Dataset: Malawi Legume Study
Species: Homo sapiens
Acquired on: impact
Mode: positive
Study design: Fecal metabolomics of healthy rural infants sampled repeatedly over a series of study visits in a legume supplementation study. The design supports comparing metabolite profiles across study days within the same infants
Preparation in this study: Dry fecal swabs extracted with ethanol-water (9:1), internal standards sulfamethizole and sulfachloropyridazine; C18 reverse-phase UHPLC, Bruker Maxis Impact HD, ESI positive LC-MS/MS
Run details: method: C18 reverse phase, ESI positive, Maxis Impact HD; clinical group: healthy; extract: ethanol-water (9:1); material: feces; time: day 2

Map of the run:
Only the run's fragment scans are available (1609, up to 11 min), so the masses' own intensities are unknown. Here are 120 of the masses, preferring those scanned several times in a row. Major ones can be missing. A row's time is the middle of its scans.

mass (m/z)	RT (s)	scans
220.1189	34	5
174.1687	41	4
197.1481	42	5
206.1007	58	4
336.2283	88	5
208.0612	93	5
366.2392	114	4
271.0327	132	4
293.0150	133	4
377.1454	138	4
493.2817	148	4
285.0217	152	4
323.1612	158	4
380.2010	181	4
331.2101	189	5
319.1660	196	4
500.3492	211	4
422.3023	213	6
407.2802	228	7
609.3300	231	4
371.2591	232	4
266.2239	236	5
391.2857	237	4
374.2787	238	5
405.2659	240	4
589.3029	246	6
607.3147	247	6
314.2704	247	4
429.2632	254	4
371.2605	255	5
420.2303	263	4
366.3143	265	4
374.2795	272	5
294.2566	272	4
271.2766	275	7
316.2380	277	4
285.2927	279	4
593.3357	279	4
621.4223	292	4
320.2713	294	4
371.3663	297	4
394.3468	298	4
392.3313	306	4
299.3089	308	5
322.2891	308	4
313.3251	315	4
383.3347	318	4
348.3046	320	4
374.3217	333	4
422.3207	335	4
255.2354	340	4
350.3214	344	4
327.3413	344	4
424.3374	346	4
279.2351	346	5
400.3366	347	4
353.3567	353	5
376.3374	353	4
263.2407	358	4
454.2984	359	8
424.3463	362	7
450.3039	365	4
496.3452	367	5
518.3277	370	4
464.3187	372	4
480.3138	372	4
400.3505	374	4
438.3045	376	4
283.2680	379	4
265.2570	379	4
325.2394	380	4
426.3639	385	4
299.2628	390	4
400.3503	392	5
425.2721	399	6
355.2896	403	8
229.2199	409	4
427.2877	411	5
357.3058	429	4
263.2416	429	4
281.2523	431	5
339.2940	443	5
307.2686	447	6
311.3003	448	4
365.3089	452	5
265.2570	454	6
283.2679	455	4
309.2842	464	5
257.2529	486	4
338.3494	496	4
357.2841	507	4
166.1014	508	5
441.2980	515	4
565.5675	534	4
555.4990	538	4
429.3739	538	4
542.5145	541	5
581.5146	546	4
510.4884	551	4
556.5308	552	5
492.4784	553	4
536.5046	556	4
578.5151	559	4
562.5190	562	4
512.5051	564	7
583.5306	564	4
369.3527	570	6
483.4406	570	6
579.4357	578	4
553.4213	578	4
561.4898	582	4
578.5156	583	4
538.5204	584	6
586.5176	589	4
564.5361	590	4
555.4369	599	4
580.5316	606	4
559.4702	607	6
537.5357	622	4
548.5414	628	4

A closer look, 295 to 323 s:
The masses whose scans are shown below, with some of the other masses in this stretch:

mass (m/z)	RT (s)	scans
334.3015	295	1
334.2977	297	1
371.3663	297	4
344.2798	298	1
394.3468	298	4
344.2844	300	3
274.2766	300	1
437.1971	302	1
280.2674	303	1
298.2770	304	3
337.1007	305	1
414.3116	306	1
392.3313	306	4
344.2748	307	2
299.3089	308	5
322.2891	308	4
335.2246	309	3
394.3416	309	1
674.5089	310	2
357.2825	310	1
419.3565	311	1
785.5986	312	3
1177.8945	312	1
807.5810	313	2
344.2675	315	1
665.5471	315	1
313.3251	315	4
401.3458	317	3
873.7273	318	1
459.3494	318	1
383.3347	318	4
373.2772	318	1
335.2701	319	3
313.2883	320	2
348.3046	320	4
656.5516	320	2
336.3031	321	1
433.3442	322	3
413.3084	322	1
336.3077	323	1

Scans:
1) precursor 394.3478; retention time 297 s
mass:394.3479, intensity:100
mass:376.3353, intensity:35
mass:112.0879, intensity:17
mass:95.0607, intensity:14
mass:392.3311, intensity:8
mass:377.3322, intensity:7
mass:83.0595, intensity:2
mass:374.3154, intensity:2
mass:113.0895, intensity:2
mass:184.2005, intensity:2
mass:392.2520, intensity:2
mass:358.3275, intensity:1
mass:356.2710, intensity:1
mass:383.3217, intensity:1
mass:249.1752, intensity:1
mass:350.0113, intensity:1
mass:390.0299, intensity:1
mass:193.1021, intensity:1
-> Precursor loses H2O to 376.3353. By mass alone: 95.0607 C5H7N2+.

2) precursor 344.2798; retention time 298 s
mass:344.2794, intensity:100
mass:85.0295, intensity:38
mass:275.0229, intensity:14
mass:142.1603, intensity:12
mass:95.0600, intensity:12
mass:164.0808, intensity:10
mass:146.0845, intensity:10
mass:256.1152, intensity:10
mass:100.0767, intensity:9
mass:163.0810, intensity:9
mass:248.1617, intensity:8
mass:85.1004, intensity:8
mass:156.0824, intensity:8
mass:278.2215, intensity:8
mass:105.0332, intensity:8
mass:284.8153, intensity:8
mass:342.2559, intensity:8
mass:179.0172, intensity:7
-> Ion formula C19H38NO4+; adduct and structure open. A better scan would help confirm this.

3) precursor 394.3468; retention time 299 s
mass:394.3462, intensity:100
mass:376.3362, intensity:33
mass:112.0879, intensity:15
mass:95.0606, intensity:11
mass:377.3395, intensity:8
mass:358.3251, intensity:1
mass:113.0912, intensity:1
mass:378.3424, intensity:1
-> C23H44N3O2+; most likely C23H43N3O2 as [M+H]+. No structure assigned.

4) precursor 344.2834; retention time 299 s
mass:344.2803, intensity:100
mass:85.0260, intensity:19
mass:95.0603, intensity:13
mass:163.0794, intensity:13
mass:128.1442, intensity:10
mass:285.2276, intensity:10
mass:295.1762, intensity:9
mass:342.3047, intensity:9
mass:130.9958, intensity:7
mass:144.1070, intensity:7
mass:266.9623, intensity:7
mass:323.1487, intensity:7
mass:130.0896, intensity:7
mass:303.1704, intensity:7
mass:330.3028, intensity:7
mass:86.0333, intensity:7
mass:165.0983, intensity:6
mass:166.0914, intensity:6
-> Ion formula probably C19H38NO4+. A better scan would help confirm this.

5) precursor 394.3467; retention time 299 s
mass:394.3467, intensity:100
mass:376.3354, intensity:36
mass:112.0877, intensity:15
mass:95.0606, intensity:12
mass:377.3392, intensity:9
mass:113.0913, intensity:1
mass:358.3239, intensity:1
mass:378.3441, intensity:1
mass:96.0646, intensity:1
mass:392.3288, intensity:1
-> C23H44N3O2+; most likely C23H43N3O2 as [M+H]+. No structure assigned. Confidence 0.99. Class: Fatty Acyls.
Peak formulas, by exact mass:
- 95.0606: C5H7N2+
- 112.0877: C5H10N3+
- 376.3354: C23H42N3O+ loss of H2O
- 394.3467: C23H44N3O2+ precursor
Structure candidates for C23H43N3O2 [M+H]+, most likely first:
- CCCCCCC(O)CCCCCCCCCCC(=O)NCCc1c[nH]cn1 (in silico): 0.21
- something else: 0.79

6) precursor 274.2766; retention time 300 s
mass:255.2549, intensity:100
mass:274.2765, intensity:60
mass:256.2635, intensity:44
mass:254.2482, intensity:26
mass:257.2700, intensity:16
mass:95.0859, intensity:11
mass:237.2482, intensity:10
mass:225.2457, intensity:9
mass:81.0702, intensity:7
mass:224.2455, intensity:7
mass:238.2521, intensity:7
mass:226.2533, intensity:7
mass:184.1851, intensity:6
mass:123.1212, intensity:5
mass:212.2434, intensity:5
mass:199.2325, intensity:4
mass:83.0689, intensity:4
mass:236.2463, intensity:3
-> Ion formula probably C16H36NO2+. A better scan would help confirm this. Confidence 0.74.
Peak formulas, by exact mass:
- 81.0702: C6H9+
- 95.0859: C7H11+
- 226.2533: C15H32N+ loss of CH4O2
- 238.2521: C16H32N+ loss of 2 H2O
- 256.2635: C16H34NO+ loss of H2O
- 274.2765: C16H36NO2+ precursor

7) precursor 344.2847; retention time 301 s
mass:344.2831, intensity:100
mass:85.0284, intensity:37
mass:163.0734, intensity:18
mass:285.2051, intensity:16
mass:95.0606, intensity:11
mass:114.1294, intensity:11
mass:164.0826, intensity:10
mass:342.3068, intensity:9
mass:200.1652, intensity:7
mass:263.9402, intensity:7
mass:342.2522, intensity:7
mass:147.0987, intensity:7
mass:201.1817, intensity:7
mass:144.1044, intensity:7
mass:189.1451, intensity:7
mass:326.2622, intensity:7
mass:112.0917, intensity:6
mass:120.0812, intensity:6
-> By mass alone: 120.0812 C8H10N+, 95.0606 C5H7N2+, 85.0284 C4H5O2+. Possible markers: 120.0812 (phenylalanine immonium).

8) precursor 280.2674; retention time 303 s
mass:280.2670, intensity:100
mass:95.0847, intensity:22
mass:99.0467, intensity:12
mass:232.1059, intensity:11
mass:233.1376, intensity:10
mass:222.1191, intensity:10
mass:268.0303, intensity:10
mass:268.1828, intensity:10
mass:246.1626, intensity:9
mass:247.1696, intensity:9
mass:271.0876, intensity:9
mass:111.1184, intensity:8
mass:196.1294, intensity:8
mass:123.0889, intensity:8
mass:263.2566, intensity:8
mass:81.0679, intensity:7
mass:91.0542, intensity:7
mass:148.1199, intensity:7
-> By mass alone: 111.1184 C8H15+.

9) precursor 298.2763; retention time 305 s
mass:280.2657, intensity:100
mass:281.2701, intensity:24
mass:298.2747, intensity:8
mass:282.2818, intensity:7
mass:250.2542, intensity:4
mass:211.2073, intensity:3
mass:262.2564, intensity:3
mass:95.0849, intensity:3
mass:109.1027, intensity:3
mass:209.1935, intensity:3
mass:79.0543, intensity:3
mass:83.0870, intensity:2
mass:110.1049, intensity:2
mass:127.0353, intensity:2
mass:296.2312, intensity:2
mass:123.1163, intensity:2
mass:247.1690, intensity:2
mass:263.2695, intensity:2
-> A weak lead: SPB 18:2;O2, C18H35NO2, [M+H]+. Confidence 0.61.
Peak formulas, by exact mass:
- 280.2657: C18H34NO+ loss of H2O
- 298.2747: C18H36NO2+ precursor

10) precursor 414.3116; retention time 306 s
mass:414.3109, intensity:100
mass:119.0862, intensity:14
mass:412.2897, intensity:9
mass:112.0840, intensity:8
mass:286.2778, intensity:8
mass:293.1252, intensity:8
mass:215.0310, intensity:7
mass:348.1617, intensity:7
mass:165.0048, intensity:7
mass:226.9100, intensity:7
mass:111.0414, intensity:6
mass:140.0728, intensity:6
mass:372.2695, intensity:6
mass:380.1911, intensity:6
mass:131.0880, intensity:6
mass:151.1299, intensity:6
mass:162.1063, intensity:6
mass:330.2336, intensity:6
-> Ion formula probably C23H41N3NaO2+. Another ion of the same compound would help confirm this.

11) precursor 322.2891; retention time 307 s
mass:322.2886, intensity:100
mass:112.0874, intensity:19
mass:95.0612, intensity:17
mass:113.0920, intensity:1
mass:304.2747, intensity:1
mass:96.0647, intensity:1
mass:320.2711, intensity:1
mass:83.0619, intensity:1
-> C19H36N3O+; most likely C19H35N3O as [M+H]+. No structure assigned. Confidence 1.00. Class: Fatty Acyls.
Peak formulas, by exact mass:
- 95.0612: C5H7N2+
- 112.0874: C5H10N3+
- 304.2747: C19H34N3+ loss of H2O
- 322.2886: C19H36N3O+ precursor
Structure candidates for C19H35N3O [M+H]+, most likely first:
- histamine-C14:0, CCCCCCCCCCCCCC(=O)NCCc1ncc[nH]1: 0.17
- something else: 0.83

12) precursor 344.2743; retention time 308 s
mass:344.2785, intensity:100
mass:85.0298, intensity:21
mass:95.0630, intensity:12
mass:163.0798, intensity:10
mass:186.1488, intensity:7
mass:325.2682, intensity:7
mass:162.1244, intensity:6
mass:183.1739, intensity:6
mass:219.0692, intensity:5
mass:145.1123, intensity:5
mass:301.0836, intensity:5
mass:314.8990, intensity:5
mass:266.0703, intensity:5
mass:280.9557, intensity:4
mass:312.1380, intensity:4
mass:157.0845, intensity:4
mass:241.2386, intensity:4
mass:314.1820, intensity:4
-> By mass alone: 85.0298 C4H5O2+.

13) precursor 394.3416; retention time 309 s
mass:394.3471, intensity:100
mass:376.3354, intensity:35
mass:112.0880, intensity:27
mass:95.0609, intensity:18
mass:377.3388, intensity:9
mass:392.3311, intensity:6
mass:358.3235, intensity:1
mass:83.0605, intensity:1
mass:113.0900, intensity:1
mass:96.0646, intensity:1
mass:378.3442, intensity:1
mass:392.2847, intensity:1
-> Ion formula probably C23H44N3O2+. A better scan would help confirm this. Confidence 0.87.
Peak formulas, by exact mass:
- 95.0609: C5H7N2+
- 112.0880: C5H10N3+
- 376.3354: C23H42N3O+ loss of H2O
- 394.3471: C23H44N3O2+ precursor

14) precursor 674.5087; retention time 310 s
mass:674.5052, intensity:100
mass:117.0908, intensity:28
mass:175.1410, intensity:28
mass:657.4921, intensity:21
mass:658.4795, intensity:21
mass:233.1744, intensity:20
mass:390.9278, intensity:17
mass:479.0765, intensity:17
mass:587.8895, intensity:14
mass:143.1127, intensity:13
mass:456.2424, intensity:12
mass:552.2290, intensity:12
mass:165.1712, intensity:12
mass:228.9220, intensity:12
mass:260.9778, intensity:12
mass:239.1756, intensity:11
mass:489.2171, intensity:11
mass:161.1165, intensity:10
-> Ion formula probably C33H72NO12+. A better scan would help confirm this.

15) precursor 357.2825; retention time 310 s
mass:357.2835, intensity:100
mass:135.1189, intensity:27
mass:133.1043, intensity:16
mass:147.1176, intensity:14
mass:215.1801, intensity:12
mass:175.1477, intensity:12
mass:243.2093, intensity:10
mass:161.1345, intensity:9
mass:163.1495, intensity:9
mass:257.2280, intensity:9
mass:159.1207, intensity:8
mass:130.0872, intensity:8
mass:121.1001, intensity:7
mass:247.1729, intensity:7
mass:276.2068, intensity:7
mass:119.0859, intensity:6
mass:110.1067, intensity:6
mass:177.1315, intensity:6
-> By mass alone: 163.1495 C12H19+, 147.1176 C11H15+, 119.0859 C9H11+.

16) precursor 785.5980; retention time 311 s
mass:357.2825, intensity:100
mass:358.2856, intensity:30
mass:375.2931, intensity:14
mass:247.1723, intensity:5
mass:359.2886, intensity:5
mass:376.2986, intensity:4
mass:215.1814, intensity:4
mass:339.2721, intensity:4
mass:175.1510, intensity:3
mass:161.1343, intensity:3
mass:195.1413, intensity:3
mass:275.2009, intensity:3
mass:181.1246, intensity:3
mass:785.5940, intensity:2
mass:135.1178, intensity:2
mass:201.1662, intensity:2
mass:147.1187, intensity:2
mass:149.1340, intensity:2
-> Ion formula C48H81O8+; adduct and structure open. A better scan would help confirm this. Some main peaks are unassigned, so the spectrum may be mixed.

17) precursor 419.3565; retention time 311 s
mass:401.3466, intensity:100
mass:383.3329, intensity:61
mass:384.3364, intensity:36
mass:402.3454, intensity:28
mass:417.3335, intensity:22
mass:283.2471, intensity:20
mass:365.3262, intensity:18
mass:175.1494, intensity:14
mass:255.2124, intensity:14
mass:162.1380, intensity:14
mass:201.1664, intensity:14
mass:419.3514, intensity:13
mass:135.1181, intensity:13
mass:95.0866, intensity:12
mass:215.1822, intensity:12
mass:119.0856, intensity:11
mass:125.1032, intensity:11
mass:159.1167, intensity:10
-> Ion formula C27H47O3+; adduct and structure open. A better scan would help confirm this.

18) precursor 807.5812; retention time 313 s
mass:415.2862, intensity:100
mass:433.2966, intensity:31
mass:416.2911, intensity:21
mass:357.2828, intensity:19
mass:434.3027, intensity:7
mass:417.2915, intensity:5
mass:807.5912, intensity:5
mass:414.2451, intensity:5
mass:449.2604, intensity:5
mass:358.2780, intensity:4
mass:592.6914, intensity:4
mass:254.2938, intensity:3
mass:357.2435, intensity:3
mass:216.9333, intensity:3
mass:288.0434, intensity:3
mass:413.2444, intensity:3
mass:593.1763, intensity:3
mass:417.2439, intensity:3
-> Ion formula C48H80NaO8+; adduct and structure open. Confidence 0.97. Class: Steroids and steroid derivatives.
Peak formulas, by exact mass:
- 415.2862: C26H39O4+

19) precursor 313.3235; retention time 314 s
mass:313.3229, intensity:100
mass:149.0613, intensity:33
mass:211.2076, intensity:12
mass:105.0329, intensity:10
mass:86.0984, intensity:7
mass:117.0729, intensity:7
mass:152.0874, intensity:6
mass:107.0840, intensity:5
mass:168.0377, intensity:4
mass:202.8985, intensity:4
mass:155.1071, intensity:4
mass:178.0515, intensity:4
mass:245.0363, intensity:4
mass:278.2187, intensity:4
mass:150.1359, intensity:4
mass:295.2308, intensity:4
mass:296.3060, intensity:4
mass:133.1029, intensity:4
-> Ion formula C19H41N2O+; adduct and structure open. A better scan would help confirm this.

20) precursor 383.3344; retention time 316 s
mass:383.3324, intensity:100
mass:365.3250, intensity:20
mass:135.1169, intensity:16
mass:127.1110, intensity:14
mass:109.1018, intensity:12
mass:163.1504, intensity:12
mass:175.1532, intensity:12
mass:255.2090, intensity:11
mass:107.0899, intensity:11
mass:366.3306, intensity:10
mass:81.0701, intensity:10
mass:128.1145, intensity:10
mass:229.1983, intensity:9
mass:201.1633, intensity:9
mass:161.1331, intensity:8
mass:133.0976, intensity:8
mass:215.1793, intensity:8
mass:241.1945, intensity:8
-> Ion formula probably C27H43O+.

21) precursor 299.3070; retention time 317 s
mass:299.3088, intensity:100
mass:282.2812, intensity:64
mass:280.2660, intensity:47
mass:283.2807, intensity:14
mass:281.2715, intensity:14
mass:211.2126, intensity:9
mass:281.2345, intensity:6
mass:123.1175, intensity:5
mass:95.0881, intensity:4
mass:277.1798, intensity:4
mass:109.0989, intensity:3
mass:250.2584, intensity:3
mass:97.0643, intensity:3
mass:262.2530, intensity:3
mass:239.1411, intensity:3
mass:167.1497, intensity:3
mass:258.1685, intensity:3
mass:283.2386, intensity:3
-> C18H39N2O+; most likely C18H38N2O as [M+H]+. No structure assigned.

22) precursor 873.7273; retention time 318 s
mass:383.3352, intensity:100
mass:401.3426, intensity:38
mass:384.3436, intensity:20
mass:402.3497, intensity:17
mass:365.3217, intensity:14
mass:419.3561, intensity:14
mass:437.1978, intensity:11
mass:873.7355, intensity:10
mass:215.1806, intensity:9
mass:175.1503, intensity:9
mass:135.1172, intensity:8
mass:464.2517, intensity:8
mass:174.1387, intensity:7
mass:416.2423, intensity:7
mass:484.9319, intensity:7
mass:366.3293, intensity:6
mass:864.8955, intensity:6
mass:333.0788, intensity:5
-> Ion formula probably C54H97O8+. A better scan would help confirm this. Some main peaks are unassigned, so the spectrum may be mixed.

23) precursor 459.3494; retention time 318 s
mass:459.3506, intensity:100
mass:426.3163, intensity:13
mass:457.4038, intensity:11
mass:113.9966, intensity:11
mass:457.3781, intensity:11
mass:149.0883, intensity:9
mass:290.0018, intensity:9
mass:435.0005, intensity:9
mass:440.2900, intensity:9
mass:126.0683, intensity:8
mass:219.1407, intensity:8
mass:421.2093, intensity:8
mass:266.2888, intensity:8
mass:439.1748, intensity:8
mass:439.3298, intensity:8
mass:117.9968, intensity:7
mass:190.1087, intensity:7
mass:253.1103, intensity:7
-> Ion formula probably C29H47O4+. A better scan would help confirm this.

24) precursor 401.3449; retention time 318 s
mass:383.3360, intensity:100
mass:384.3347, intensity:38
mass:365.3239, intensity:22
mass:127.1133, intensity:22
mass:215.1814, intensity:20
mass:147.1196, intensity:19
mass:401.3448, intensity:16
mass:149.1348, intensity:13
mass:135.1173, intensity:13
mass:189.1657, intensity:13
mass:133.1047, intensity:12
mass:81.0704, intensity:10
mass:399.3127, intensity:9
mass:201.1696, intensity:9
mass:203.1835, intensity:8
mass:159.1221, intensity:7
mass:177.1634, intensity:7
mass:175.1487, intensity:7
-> Ion formula C27H45O2+; adduct and structure open. A better scan would help confirm this.

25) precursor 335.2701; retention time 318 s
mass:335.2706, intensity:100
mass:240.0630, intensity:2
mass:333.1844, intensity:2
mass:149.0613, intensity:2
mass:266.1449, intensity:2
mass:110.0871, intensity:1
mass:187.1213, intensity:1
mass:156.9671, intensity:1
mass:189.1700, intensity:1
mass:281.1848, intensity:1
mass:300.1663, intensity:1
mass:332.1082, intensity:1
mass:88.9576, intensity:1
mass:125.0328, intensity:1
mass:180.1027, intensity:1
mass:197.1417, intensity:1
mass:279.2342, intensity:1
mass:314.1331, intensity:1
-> Ion formula probably C18H36N2NaO2+. Another ion of the same compound would help confirm this.

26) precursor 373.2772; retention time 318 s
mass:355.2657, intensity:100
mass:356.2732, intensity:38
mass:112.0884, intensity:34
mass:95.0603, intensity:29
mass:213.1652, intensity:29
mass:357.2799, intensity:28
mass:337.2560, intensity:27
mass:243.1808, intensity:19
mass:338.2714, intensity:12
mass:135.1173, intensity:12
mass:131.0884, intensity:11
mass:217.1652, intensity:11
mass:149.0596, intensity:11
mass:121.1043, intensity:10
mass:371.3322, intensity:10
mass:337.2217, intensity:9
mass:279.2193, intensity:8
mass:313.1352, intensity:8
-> Ion formula probably C24H37O3+. Confidence 0.52.
Peak formulas, by exact mass:
- 135.1173: C10H15+
- 149.0596: C9H9O2+
- 213.1652: C16H21+
- 337.2560: C24H33O+ loss of 2 H2O
- 355.2657: C24H35O2+ loss of H2O

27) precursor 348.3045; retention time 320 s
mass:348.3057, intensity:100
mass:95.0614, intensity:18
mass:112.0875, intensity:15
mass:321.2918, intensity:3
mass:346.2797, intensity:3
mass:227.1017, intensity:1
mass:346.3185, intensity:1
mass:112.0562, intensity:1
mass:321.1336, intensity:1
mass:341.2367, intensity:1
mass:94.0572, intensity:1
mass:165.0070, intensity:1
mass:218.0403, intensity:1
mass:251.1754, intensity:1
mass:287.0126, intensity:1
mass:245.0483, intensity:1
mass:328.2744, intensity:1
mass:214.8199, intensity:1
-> Precursor loses HCN to 321.2918. By mass alone: 95.0614 C5H7N2+. Ranked ion formulas (unconfirmed): C21H38N3O+ 0.42.

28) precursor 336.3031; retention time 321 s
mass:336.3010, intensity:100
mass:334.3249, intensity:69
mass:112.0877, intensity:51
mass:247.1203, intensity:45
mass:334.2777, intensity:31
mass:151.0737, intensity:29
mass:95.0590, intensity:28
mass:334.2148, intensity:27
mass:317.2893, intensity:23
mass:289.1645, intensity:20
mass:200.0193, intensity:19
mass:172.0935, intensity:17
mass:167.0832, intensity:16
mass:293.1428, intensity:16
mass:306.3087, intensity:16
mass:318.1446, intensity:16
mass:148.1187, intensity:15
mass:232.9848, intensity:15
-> Ion formula probably C20H38N3O+. A better scan would help confirm this. Some main peaks are unassigned, so the spectrum may be mixed.

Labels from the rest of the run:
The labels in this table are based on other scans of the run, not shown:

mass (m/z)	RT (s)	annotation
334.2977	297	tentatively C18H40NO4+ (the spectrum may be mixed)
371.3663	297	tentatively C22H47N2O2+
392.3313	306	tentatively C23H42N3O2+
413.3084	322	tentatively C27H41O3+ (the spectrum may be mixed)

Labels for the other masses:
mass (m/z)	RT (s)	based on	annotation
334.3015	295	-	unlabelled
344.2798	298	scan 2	probably C19H38NO4+
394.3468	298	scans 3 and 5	probably C23H43N3O2 [M+H]+
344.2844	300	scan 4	tentatively C19H38NO4+
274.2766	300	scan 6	tentatively C16H36NO2+
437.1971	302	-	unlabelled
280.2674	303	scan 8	unlabelled
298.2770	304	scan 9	tentatively SPB 18:2;O2, C18H35NO2 [M+H]+
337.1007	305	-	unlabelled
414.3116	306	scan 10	tentatively C23H41N3NaO2+
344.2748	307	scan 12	unlabelled
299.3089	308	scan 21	probably C18H38N2O [M+H]+
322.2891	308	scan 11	probably C19H35N3O [M+H]+
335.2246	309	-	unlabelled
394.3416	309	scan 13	tentatively C23H44N3O2+
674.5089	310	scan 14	tentatively C33H72NO12+
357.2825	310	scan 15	unlabelled
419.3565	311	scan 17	probably C27H47O3+
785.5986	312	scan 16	probably C48H81O8+ (the spectrum may be mixed)
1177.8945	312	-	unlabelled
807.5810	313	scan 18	C48H80NaO8+
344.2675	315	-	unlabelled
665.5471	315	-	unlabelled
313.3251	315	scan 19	probably C19H41N2O+
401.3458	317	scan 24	probably C27H45O2+
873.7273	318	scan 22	tentatively C54H97O8+ (the spectrum may be mixed)
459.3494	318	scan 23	tentatively C29H47O4+
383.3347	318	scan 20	tentatively C27H43O+
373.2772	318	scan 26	tentatively C24H37O3+
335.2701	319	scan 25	tentatively C18H36N2NaO2+
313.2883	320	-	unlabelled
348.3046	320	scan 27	unlabelled
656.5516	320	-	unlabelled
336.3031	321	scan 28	tentatively C20H38N3O+ (the spectrum may be mixed)
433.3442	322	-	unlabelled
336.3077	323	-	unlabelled